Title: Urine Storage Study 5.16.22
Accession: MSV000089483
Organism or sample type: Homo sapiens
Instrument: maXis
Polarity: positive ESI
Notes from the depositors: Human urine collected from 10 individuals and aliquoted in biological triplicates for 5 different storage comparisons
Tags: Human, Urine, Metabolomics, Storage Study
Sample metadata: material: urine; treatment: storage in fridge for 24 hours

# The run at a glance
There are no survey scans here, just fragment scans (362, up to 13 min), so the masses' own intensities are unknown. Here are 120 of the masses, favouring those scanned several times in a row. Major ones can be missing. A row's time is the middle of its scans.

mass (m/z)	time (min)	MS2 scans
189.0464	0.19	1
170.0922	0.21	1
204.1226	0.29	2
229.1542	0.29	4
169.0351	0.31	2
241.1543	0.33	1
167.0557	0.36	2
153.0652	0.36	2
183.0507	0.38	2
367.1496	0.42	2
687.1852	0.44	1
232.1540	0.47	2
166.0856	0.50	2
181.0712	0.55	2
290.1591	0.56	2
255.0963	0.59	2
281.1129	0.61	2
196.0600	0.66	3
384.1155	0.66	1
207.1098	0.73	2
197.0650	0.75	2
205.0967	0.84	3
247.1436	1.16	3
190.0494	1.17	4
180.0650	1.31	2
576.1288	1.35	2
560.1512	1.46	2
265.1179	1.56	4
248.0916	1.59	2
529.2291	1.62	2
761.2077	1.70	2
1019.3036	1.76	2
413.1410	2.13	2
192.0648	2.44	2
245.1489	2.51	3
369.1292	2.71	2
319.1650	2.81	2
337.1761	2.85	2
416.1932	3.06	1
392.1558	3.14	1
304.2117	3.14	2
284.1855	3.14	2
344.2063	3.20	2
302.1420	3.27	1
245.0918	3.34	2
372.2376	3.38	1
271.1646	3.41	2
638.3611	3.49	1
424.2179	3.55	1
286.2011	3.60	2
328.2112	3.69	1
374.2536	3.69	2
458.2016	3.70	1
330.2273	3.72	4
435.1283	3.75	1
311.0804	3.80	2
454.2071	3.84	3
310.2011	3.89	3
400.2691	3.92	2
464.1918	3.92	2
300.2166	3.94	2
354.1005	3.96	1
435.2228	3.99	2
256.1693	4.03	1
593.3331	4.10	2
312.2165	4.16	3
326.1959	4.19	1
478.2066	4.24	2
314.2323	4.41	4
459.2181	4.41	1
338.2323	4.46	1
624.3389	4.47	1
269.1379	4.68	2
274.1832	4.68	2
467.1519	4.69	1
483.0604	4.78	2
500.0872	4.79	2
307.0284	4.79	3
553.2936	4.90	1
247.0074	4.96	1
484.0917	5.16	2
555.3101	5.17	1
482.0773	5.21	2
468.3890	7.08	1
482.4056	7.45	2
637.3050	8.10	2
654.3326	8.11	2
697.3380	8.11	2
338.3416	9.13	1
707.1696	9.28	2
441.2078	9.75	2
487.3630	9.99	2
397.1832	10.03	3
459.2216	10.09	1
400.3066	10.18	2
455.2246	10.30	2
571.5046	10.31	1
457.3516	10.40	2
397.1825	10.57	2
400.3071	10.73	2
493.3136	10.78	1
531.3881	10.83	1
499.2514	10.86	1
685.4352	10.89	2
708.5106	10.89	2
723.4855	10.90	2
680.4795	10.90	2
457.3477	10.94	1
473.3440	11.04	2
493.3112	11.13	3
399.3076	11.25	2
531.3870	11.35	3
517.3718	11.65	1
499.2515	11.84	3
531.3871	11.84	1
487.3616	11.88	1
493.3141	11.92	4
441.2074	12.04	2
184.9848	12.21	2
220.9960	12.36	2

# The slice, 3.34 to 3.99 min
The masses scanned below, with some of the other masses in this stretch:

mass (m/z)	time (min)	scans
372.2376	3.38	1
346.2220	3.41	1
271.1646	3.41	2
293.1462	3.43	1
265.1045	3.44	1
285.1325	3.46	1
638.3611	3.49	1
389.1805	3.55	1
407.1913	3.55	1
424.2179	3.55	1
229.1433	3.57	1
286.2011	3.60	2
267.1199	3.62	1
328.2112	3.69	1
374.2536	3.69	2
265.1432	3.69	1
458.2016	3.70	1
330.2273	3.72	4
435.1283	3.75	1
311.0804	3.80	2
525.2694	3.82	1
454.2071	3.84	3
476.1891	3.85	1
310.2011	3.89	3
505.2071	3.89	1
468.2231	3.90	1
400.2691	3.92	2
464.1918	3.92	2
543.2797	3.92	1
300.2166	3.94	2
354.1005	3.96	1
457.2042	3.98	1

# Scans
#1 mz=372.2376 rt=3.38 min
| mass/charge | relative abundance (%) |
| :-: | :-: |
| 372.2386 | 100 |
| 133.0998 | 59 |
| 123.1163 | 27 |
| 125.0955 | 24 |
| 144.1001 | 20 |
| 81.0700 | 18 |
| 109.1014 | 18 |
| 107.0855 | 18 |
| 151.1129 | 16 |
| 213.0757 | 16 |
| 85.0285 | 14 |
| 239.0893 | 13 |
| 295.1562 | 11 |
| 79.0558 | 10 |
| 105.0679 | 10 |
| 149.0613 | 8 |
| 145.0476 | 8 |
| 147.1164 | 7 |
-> Ion formula probably C19H34NO6+.
Assigned peaks:
- 81.0700: C6H9+
- 85.0285: C4H5O2+
- 107.0855: C8H11+
- 109.1014: C8H13+
- 123.1163: C9H15+
- 125.0955: C8H13O+
- 133.0998: C10H13+
- 147.1164: C11H15+
- 213.0757: C10H13O5+
- 372.2386: precursor

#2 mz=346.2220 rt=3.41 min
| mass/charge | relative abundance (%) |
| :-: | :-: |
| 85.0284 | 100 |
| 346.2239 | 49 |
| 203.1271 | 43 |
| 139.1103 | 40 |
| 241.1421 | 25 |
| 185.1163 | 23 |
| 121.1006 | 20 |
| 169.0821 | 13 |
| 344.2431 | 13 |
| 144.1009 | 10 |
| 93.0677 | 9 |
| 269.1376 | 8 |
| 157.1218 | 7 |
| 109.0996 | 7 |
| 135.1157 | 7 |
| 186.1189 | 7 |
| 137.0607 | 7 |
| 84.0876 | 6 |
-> Level 3: CAR 10:1;O2 | C17H31NO6 | [M+H]+.
Assigned peaks:
- 85.0284: C4H5O2+
- 121.1006: C9H13+
- 135.1157: C10H15+
- 139.1103: C9H15O+
- 144.1009: C7H14NO2+
- 157.1218: C9H17O2+
- 185.1163: C10H17O3+
- 203.1271: C10H19O4+
- 241.1421: C13H21O4+
- 269.1376: C14H21O5+
- 346.2239: precursor

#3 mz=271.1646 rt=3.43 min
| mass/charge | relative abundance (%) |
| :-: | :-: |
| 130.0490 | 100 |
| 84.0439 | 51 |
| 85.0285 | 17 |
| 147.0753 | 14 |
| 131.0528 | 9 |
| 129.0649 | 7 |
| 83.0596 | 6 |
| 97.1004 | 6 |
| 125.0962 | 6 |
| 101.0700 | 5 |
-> C13H23N2O4+; most likely C13H22N2O4 as [M+H]+. No structure assigned.
Assigned peaks:
- 83.0596: C4H7N2+
- 84.0439: C4H6NO+
- 85.0285: C4H5O2+
- 97.1004: C7H13+
- 101.0700: C4H9N2O+
- 125.0962: C8H13O+
- 129.0649: C5H9N2O2+
- 130.0490: C5H8NO3+
- 147.0753: C5H11N2O3+

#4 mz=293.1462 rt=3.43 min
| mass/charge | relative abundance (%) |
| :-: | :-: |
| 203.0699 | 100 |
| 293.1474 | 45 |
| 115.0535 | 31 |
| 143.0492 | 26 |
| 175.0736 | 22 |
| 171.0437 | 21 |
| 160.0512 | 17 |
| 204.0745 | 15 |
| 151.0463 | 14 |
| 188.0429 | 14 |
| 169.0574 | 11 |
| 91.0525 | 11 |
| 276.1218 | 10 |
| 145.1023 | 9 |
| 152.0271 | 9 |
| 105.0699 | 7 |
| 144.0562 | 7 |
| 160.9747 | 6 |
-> Appears at about the same time as scan 3, and the two masses fit one molecule, C13H22N2O4, as [M+H]+ there and [M+Na]+ here. That would make the ion C13H22N2NaO4+.
Assigned peaks:
- 105.0699: C8H9+
- 115.0535: C9H7+
- 143.0492: C10H7O+
- 151.0463: C5H8N2NaO2+
- 160.0512: C10H8O2+•
- 169.0574: C5H10N2NaO3+
- 175.0736: C11H11O2+
- 293.1474: precursor

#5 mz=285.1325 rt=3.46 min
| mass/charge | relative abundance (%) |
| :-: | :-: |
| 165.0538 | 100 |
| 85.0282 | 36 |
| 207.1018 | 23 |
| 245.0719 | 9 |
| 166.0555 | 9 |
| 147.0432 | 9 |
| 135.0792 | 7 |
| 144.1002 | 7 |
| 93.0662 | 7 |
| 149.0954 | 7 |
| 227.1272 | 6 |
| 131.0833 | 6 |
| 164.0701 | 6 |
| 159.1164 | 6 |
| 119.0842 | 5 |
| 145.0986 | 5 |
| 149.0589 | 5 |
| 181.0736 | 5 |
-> C14H21O6+; most likely C14H20O6 as [M+H]+. No structure assigned.
Assigned peaks:
- 85.0282: C4H5O2+
- 119.0842: C9H11+
- 135.0792: C9H11O+
- 147.0432: C9H7O2+
- 149.0589: C9H9O2+
- 149.0954: C10H13O+
- 159.1164: C12H15+
- 165.0538: C9H9O3+
- 207.1018: C12H15O3+ loss of C2H6O3
- 227.1272: C12H19O4+ loss of C2H2O2

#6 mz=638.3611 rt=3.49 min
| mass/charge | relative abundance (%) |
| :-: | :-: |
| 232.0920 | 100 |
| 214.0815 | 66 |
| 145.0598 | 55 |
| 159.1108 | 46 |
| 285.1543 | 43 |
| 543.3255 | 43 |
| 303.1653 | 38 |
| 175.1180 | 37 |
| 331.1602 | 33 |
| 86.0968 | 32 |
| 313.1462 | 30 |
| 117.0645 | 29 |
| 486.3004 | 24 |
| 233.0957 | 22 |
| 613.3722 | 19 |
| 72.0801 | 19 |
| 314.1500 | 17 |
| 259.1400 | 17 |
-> Fragments with one fitting formula: 145.0598 C5H9N2O3+, 117.0645 C4H9N2O2+, 86.0968 C5H12N+, 72.0801 C4H10N+. Possible markers: 86.0968 (leucine or isoleucine immonium).

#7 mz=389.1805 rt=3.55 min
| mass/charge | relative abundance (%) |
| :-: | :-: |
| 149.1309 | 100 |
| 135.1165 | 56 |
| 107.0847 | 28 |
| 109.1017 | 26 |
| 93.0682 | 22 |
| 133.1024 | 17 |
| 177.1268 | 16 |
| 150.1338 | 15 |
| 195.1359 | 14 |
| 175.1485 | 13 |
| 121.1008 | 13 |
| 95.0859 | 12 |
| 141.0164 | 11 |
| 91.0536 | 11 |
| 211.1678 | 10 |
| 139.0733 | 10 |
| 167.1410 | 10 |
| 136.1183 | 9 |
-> Ion formula probably C18H29O9+.
Assigned peaks:
- 91.0536: C7H7+
- 95.0859: C7H11+
- 107.0847: C8H11+
- 121.1008: C9H13+
- 135.1165: C10H15+
- 149.1309: C11H17+
- 177.1268: C12H17O+
- 211.1678: C13H23O2+

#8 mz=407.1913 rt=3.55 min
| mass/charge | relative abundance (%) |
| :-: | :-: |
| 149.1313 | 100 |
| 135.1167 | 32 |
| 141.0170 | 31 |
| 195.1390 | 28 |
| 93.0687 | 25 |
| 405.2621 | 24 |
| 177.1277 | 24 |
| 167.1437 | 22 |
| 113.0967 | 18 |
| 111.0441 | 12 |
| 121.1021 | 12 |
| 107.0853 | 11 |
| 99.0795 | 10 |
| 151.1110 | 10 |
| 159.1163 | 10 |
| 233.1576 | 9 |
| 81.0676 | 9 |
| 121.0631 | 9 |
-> C18H31O10+; most likely C18H30O10 as [M+H]+. No structure assigned.
Assigned peaks:
- 93.0687: C7H9+
- 99.0795: C6H11O+
- 107.0853: C8H11+
- 111.0441: C6H7O2+
- 135.1167: C10H15+
- 141.0170: C6H5O4+
- 149.1313: C11H17+
- 151.1110: C10H15O+
- 159.1163: C12H15+

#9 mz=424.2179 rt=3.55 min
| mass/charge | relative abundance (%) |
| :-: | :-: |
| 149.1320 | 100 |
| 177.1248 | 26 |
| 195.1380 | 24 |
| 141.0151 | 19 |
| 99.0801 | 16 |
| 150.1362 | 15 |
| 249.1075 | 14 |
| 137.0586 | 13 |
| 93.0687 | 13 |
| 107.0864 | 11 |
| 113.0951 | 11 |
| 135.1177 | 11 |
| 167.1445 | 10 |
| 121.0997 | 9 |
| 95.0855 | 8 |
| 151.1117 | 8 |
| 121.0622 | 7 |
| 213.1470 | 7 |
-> Comes out with scan 8, and the two masses fit one molecule, C18H30O10, as [M+H]+ there and [M+NH4]+ here. The ion is then C18H34NO10+.
Assigned peaks:
- 93.0687: C7H9+
- 95.0855: C7H11+
- 99.0801: C6H11O+
- 113.0951: C7H13O+
- 121.0997: C9H13+
- 137.0586: C8H9O2+
- 149.1320: C11H17+
- 151.1117: C10H15O+
- 195.1380: C12H19O2+
- 213.1470: C12H21O3+

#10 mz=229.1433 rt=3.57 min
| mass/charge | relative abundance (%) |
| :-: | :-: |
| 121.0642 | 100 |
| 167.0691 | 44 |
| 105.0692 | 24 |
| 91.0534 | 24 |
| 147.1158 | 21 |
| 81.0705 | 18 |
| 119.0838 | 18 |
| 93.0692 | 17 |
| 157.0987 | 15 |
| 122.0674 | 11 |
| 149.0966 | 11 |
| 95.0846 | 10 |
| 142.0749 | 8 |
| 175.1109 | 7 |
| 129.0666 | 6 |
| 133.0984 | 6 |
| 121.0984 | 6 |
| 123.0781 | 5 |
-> C12H21O4+; most likely C12H20O4 as [M+H]+. No structure assigned.
Assigned peaks:
- 81.0705: C6H9+
- 91.0534: C7H7+
- 93.0692: C7H9+
- 95.0846: C7H11+
- 105.0692: C8H9+
- 121.0642: C8H9O+
- 147.1158: C11H15+
- 167.0691: C9H11O3+
- 175.1109: C12H15O+ loss of 3 H2O

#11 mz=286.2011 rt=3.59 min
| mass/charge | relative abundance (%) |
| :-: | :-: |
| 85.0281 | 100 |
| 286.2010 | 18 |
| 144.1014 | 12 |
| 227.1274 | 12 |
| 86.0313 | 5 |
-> Ion formula C15H28NO4+; adduct and structure open.
Assigned peaks:
- 85.0281: C4H5O2+
- 144.1014: C7H14NO2+
- 227.1274: C12H19O4+ loss of C3H9N
- 286.2010: precursor

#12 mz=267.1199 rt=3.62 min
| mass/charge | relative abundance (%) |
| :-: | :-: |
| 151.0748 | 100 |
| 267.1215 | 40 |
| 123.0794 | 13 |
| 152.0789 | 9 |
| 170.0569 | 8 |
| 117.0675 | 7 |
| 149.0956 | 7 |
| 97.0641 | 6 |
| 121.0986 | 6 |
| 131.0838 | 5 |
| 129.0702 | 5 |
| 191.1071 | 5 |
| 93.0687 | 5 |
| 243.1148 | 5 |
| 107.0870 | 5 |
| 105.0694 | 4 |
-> C12H20NaO5+; most likely C12H20O5 as [M+Na]+. No structure assigned. Another ion of the same compound would help confirm this.
Assigned peaks:
- 93.0687: C7H9+
- 97.0641: C6H9O+
- 105.0694: C8H9+
- 123.0794: C8H11O+
- 129.0702: C10H9+
- 149.0956: C10H13O+
- 151.0748: C9H11O2+
- 267.1215: precursor

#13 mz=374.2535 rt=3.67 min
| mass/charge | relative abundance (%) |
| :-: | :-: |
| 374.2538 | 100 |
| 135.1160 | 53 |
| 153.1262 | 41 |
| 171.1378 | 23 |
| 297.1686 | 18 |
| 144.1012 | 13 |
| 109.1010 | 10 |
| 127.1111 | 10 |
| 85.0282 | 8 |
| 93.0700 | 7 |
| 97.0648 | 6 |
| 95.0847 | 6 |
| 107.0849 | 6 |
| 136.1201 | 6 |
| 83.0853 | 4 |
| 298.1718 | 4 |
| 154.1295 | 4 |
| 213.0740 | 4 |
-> C19H36NO6+; most likely C19H35NO6 as [M+H]+. No structure assigned.
Possible structures for C19H35NO6 [M+H]+ (probability):
- CCCCCC(O)C1CCC(CC(=O)OC(CC(=O)[O-])C[N+](C)(C)C)O1 (in silico): 0.12
- not listed: 0.88
Assigned peaks:
- 83.0853: C6H11+
- 85.0282: C4H5O2+
- 93.0700: C7H9+
- 95.0847: C7H11+
- 97.0648: C6H9O+
- 107.0849: C8H11+
- 109.1010: C8H13+
- 127.1111: C8H15O+
- 135.1160: C10H15+
- 144.1012: C7H14NO2+
- 153.1262: C10H17O+
- 171.1378: C10H19O2+
- 297.1686: C16H25O5+
- 374.2538: precursor

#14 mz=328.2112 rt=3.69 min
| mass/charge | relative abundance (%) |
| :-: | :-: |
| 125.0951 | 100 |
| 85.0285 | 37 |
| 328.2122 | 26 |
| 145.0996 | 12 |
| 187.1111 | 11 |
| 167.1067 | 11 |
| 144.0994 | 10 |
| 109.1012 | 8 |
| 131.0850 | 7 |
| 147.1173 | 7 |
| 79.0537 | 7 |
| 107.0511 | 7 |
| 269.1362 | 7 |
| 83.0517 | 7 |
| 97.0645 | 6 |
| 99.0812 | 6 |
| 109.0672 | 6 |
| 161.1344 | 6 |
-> Ion formula C17H30NO5+; adduct and structure open.
Assigned peaks:
- 79.0537: C6H7+
- 85.0285: C4H5O2+
- 97.0645: C6H9O+
- 109.1012: C8H13+
- 125.0951: C8H13O+
- 131.0850: C10H11+
- 145.0996: C11H13+
- 167.1067: C10H15O2+
- 269.1362: C14H21O5+ loss of C3H9N
- 328.2122: precursor

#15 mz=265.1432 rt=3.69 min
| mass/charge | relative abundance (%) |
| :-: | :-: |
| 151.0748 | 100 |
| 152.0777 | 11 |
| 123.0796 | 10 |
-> Level 2: Gamma-CEHC | C15H20O4 | [M+H]+ | Oc1cc2c(c(C)c1C)OC(C)(CCC(=O)O)CC2.
Assigned peaks:
- 123.0796: C8H11O+
- 151.0748: C9H11O2+

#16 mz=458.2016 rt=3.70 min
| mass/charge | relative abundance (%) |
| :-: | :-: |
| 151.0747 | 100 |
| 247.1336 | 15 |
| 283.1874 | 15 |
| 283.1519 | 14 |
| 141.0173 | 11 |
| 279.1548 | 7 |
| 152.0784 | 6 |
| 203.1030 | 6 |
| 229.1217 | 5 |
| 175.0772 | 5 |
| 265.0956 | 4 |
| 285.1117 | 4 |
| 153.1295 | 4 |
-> C21H32NO10+; most likely C21H28O10 as [M+NH4]+. No structure assigned.
Possible structures for C21H28O10 [M+NH4]+ (probability):
- gamma-CEHC glucuronide, Cc1c(OC2OC(C(=O)O)C(O)C(O)C2O)cc2c(c1C)OC(C)(CCC(=O)O)CC2: 0.18
- not listed: 0.82
Assigned peaks:
- 141.0173: C6H5O4+
- 151.0747: C9H11O2+
- 229.1217: C15H17O2+
- 247.1336: C18H17N+•
- 283.1519: C15H23O5+

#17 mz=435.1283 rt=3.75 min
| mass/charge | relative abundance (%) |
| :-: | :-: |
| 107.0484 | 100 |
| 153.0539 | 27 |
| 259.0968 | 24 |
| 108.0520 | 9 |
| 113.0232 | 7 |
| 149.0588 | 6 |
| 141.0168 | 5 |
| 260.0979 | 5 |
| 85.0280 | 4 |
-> C21H23O10+; most likely C21H22O10 as [M+H]+. No structure assigned.
Assigned peaks:
- 85.0280: C4H5O2+
- 107.0484: C7H7O+
- 113.0232: C5H5O3+
- 141.0168: C6H5O4+
- 149.0588: C9H9O2+
- 153.0539: C8H9O3+
- 259.0968: C15H15O4+

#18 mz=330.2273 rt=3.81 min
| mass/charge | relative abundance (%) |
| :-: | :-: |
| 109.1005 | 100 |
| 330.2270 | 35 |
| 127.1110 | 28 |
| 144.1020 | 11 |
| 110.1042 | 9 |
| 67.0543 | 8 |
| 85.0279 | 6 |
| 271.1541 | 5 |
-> C17H32NO5+; most likely C17H31NO5 as [M+H]+. No structure assigned.
Assigned peaks:
- 67.0543: C5H7+
- 85.0279: C4H5O2+
- 109.1005: C8H13+
- 127.1110: C8H15O+
- 144.1020: C7H14NO2+
- 271.1541: C14H23O5+ loss of C3H9N
- 330.2270: precursor

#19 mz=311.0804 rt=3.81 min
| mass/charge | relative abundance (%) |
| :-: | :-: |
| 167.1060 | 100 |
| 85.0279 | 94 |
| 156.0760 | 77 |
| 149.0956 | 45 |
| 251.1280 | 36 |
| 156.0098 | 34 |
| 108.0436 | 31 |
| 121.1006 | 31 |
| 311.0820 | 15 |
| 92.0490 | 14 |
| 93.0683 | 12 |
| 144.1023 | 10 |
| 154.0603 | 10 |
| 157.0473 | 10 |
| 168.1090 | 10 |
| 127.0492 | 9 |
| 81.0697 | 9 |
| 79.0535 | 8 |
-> [M+H]+ of C12H14N4O4S; best candidate, uncertain: Sulfadimethoxine, COc1cc(NS(=O)(=O)c2ccc(N)cc2)nc(OC)n1.
Possible structures for C12H14N4O4S [M+H]+ (probability):
- Sulfadimethoxine, COc1cc(NS(=O)(=O)c2ccc(N)cc2)nc(OC)n1: 0.57
- sulphamoprine, COc1cc(OC)nc(NS(=O)(=O)c2ccc(N)cc2)n1: 0.15
- Sulfadoxine, COc1ncnc(NS(=O)(=O)c2ccc(N)cc2)c1OC: 0.10
- not listed: 0.18
Assigned peaks:
- 79.0535: C6H7+
- 81.0697: C6H9+
- 85.0279: C4H5O2+
- 92.0490: C6H6N+
- 108.0436: C6H6NO+
- 121.1006: C9H13+
- 127.0492: C5H7N2O2+
- 149.0956: C10H13O+
- 154.0603: C6H8N3O2+
- 156.0760: C6H10N3O2+
- 157.0473: C5H7N3O3+•
- 167.1060: C10H15O2+
- 311.0820: precursor

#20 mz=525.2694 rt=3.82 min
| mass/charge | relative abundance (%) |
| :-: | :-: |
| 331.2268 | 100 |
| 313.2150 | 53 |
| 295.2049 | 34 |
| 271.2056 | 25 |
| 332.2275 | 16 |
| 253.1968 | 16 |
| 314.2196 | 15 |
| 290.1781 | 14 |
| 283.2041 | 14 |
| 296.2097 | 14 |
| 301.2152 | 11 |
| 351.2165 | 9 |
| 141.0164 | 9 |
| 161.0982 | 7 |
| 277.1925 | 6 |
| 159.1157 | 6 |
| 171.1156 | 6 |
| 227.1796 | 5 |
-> C27H41O10+; most likely C27H40O10 as [M+H]+. No structure assigned.
Possible structures (probability):
- CC12CC(=O)C3C(CCC4CC(OC5OC(C(=O)O)C(O)C(O)C5O)CCC43C)C1CCC2C(=O)CO as [M+H]+: 0.17
- Cortolone-3-glucuronide, CC12CC(OC3OC(C(=O)O)C(O)C(O)C3O)CCC1CCC1C2C(=O)CC2(C)C1CCC2(O)C(O)CO as [M+H-H2O]+: 0.11
- CC12CC(=O)C3C(CCC4CC(O)CCC43C)C1CCC2C(=O)COC1OC(C(=O)O)C(O)C(O)C1O as [M+H]+: 0.10
- not listed: 0.62
Assigned peaks:
- 159.1157: C12H15+
- 171.1156: C13H15+
- 227.1796: C17H23+
- 271.2056: C19H27O+
- 277.1925: C21H25+
- 283.2041: C20H27O+
- 295.2049: C21H27O+
- 301.2152: C20H29O2+
- 313.2150: C21H29O2+
- 331.2268: C21H31O3+
- 351.2165: C20H31O5+

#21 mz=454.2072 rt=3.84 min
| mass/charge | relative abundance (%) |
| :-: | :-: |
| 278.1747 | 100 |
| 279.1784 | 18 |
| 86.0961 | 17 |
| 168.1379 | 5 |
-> C22H32NO9+; most likely C22H31NO9 as [M+H]+. No structure assigned.
Possible structures for C22H31NO9 [M+H]+ (probability):
- O=C(O)C1OC(Oc2cc(CCCCC(=O)N3CCCCC3)ccc2O)C(O)C(O)C1O (in silico): 0.12
- O=C(O)C1OC(Oc2ccc(CCCCC(=O)N3CCCCC3)cc2O)C(O)C(O)C1O (in silico): 0.10
- not listed: 0.78
Assigned peaks:
- 86.0961: C5H12N+
- 168.1379: C10H18NO+
- 278.1747: C16H24NO3+

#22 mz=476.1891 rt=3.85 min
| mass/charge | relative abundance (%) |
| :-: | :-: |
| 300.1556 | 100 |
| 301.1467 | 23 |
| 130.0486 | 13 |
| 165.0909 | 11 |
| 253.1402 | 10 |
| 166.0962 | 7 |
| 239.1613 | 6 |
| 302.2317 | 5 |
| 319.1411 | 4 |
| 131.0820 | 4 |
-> Elutes with scan 21, and together they fit one molecule, C22H31NO9, as [M+H]+ there and [M+Na]+ here. The ion is then C22H31NNaO9+.
Assigned peaks:
- 130.0486: C5H8NO3+
- 165.0909: C10H13O2+
- 239.1613: C12H24NaO3+
- 253.1402: C12H22NaO4+
- 300.1556: C16H23NNaO3+
- 301.1467: C11H25O9+

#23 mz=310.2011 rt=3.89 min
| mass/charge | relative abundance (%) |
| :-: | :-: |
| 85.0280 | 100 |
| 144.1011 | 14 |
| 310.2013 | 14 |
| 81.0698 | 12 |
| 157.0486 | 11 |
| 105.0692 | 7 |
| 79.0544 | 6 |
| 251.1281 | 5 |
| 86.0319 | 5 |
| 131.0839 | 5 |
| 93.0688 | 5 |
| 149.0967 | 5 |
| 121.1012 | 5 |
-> Fragments are those of a acylcarnitine. Mass fits CAR 10:3, C17H27NO4, as [M+H]+. The chain is known only by its carbons and double bonds.
Assigned peaks:
- 79.0544: C6H7+
- 81.0698: C6H9+
- 85.0280: C4H5O2+
- 93.0688: C7H9+
- 105.0692: C8H9+
- 121.1012: C9H13+
- 144.1011: C7H14NO2+
- 157.0486: C7H9O4+
- 251.1281: C14H19O4+ loss of C3H9N
- 310.2013: precursor

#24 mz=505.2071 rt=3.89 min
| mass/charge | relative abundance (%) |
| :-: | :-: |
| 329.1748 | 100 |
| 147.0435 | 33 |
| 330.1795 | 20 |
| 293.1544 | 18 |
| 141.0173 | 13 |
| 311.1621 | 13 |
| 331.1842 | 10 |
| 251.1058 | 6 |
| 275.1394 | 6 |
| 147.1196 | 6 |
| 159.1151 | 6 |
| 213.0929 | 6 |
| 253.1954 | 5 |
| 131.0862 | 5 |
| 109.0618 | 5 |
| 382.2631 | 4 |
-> C26H33O10+; most likely C26H32O10 as [M+H]+. No structure assigned.
Assigned peaks:
- 141.0173: C6H5O4+
- 147.0435: C9H7O2+
- 251.1058: C17H15O2+
- 253.1954: C19H25+
- 311.1621: C20H23O3+
- 329.1748: C20H25O4+

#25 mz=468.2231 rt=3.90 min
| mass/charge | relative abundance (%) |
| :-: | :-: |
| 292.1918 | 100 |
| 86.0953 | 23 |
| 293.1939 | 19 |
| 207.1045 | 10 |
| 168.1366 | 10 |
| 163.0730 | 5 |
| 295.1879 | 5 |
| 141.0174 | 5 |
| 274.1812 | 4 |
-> C23H34NO9+; most likely C23H33NO9 as [M+H]+. No structure assigned.

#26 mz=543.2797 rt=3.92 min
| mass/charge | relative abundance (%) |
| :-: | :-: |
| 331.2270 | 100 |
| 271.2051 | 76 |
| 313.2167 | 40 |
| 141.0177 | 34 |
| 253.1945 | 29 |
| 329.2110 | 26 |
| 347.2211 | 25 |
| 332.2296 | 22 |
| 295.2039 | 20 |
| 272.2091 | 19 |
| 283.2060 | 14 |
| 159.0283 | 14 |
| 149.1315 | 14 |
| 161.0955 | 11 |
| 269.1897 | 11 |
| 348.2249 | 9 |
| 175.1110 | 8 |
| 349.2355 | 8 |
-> C27H43O11+; most likely C27H42O11 as [M+H]+. No structure assigned.
Possible structures for C27H42O11 [M+H]+ (probability):
- CC12CCC(OC3OC(C(=O)O)C(O)C(O)C3O)CC1CCC1C2C(=O)CC2(C)C1CCC2(O)C(O)CO: 0.23
- Cortolone-3-glucuronide, CC12CC(OC3OC(C(=O)O)C(O)C(O)C3O)CCC1CCC1C2C(=O)CC2(C)C1CCC2(O)C(O)CO: 0.13
- CC12CCC(O)CC1CCC1C2C(O)CC2(C)C1CCC2(O)C(=O)COC1OC(C(=O)O)C(O)C(O)C1O: 0.05
- not listed: 0.59
Assigned peaks:
- 141.0177: C6H5O4+
- 149.1315: C11H17+
- 159.0283: C6H7O5+
- 161.0955: C11H13O+
- 175.1110: C12H15O+
- 253.1945: C19H25+
- 269.1897: C19H25O+
- 271.2051: C19H27O+
- 283.2060: C20H27O+
- 295.2039: C21H27O+
- 313.2167: C21H29O2+
- 329.2110: C21H29O3+
- 331.2270: C21H31O3+
- 347.2211: C21H31O4+
- 349.2355: C21H33O4+

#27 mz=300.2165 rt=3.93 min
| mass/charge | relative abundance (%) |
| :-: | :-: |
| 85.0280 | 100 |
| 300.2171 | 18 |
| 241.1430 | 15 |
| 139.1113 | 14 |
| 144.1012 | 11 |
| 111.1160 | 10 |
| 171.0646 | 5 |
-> Lipid: CAR 9:1 (C16H29NO4, [M+H]+).
Assigned peaks:
- 85.0280: C4H5O2+
- 111.1160: C8H15+
- 139.1113: C9H15O+
- 144.1012: C7H14NO2+
- 171.0646: C8H11O4+
- 241.1430: C13H21O4+ loss of C3H9N
- 300.2171: precursor

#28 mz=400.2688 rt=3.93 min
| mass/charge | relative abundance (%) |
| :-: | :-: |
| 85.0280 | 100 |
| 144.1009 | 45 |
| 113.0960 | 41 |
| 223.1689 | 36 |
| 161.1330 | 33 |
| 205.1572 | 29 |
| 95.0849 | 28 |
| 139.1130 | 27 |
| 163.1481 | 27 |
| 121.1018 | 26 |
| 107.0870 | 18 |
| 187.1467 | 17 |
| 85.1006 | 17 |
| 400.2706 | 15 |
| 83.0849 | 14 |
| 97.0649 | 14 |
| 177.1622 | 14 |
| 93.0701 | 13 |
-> CAR 14:2;O2, C21H37NO6, [M+H]+; acylcarnitine by its class-specific fragments. Only the carbons, unsaturation and extra oxygens of the chain are known.
Assigned peaks:
- 83.0849: C6H11+
- 85.0280: C4H5O2+
- 85.1006: C6H13+
- 93.0701: C7H9+
- 95.0849: C7H11+
- 97.0649: C6H9O+
- 113.0960: C7H13O+
- 144.1009: C7H14NO2+
- 163.1481: C12H19+
- 177.1622: C13H21+
- 187.1467: C14H19+
- 205.1572: C14H21O+
- 223.1689: C14H23O2+
- 400.2706: precursor

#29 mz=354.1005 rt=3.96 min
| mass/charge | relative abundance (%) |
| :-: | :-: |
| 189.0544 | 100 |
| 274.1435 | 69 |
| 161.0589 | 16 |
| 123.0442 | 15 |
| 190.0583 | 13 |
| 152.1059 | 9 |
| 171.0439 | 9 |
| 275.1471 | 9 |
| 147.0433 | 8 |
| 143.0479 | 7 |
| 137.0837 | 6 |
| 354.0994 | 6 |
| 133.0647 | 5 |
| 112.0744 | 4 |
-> C16H20NO6S+; most likely C16H19NO6S as [M+H]+. No structure assigned.
Possible structures for C16H19NO6S [M+H]+ (probability):
- O=C(C=CC=Cc1ccc(O)c(OS(=O)(=O)O)c1)N1CCCCC1 (in silico): 0.08
- O=C(C=CC=Cc1ccc(OS(=O)(=O)O)c(O)c1)N1CCCCC1 (in silico): 0.07
- not listed: 0.85
Assigned peaks:
- 112.0744: C6H10NO+
- 123.0442: C7H7O2+
- 133.0647: C9H9O+
- 143.0479: C10H7O+
- 147.0433: C9H7O2+
- 152.1059: C9H14NO+
- 161.0589: C10H9O2+
- 171.0439: C11H7O2+
- 189.0544: C11H9O3+
- 274.1435: C16H20NO3+ loss of SO3
- 354.0994: precursor

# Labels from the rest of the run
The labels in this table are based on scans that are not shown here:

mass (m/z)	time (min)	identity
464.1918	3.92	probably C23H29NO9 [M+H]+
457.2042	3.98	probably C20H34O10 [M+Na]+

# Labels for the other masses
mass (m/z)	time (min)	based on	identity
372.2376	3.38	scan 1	tentatively C19H34NO6+
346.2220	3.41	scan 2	CAR 10:1;O2, C17H31NO6 [M+H]+
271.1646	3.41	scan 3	probably C13H22N2O4 [M+H]+
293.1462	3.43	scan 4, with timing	probably [M+Na]+ of the molecule that gives 271.1646 (C13H22N2O4)
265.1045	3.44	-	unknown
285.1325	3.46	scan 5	probably C14H20O6 [M+H]+
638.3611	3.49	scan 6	unknown
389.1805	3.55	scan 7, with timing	probably [M+H-H2O]+ of the molecule that gives 407.1913 (C18H30O10)
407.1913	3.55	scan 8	probably C18H30O10 [M+H]+
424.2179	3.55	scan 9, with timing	probably [M+NH4]+ of the molecule that gives 407.1913 (C18H30O10)
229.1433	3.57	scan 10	probably C12H20O4 [M+H]+
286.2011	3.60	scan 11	C15H28NO4+
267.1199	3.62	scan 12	probably C12H20O5 [M+Na]+
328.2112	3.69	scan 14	C17H30NO5+
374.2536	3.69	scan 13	probably C19H35NO6 [M+H]+
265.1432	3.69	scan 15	putatively Gamma-CEHC, C15H20O4 [M+H]+
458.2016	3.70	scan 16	probably C21H28O10 [M+NH4]+
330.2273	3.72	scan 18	probably C17H31NO5 [M+H]+
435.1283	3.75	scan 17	probably C21H22O10 [M+H]+
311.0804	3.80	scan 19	tentatively Sulfadimethoxine, C12H14N4O4S [M+H]+, often an added standard
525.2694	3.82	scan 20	probably C27H40O10 [M+H]+
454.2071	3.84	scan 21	probably C22H31NO9 [M+H]+
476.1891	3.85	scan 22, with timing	probably [M+Na]+ of the molecule that gives 454.2071 (C22H31NO9)
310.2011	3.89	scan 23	CAR 10:3, C17H27NO4 [M+H]+
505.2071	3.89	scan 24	probably C26H32O10 [M+H]+
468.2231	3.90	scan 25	probably C23H33NO9 [M+H]+
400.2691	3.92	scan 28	CAR 14:2;O2, C21H37NO6 [M+H]+
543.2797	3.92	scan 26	probably C27H42O11 [M+H]+
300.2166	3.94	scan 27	CAR 9:1, C16H29NO4 [M+H]+
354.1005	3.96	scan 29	probably C16H19NO6S [M+H]+

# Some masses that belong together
- At 3.41 min, 2 masses probably come from one molecule, C13H22N2O4: 271.1646 [M+H]+ and 293.1462 [M+Na]+.
- At 3.55 min, 3 masses probably come from one molecule, C18H30O10: 407.1913 [M+H]+, 424.2179 [M+NH4]+ and 389.1805 [M+H-H2O]+.
- At 3.84 min, 2 masses probably come from one molecule, C22H31NO9: 454.2071 [M+H]+ and 476.1891 [M+Na]+.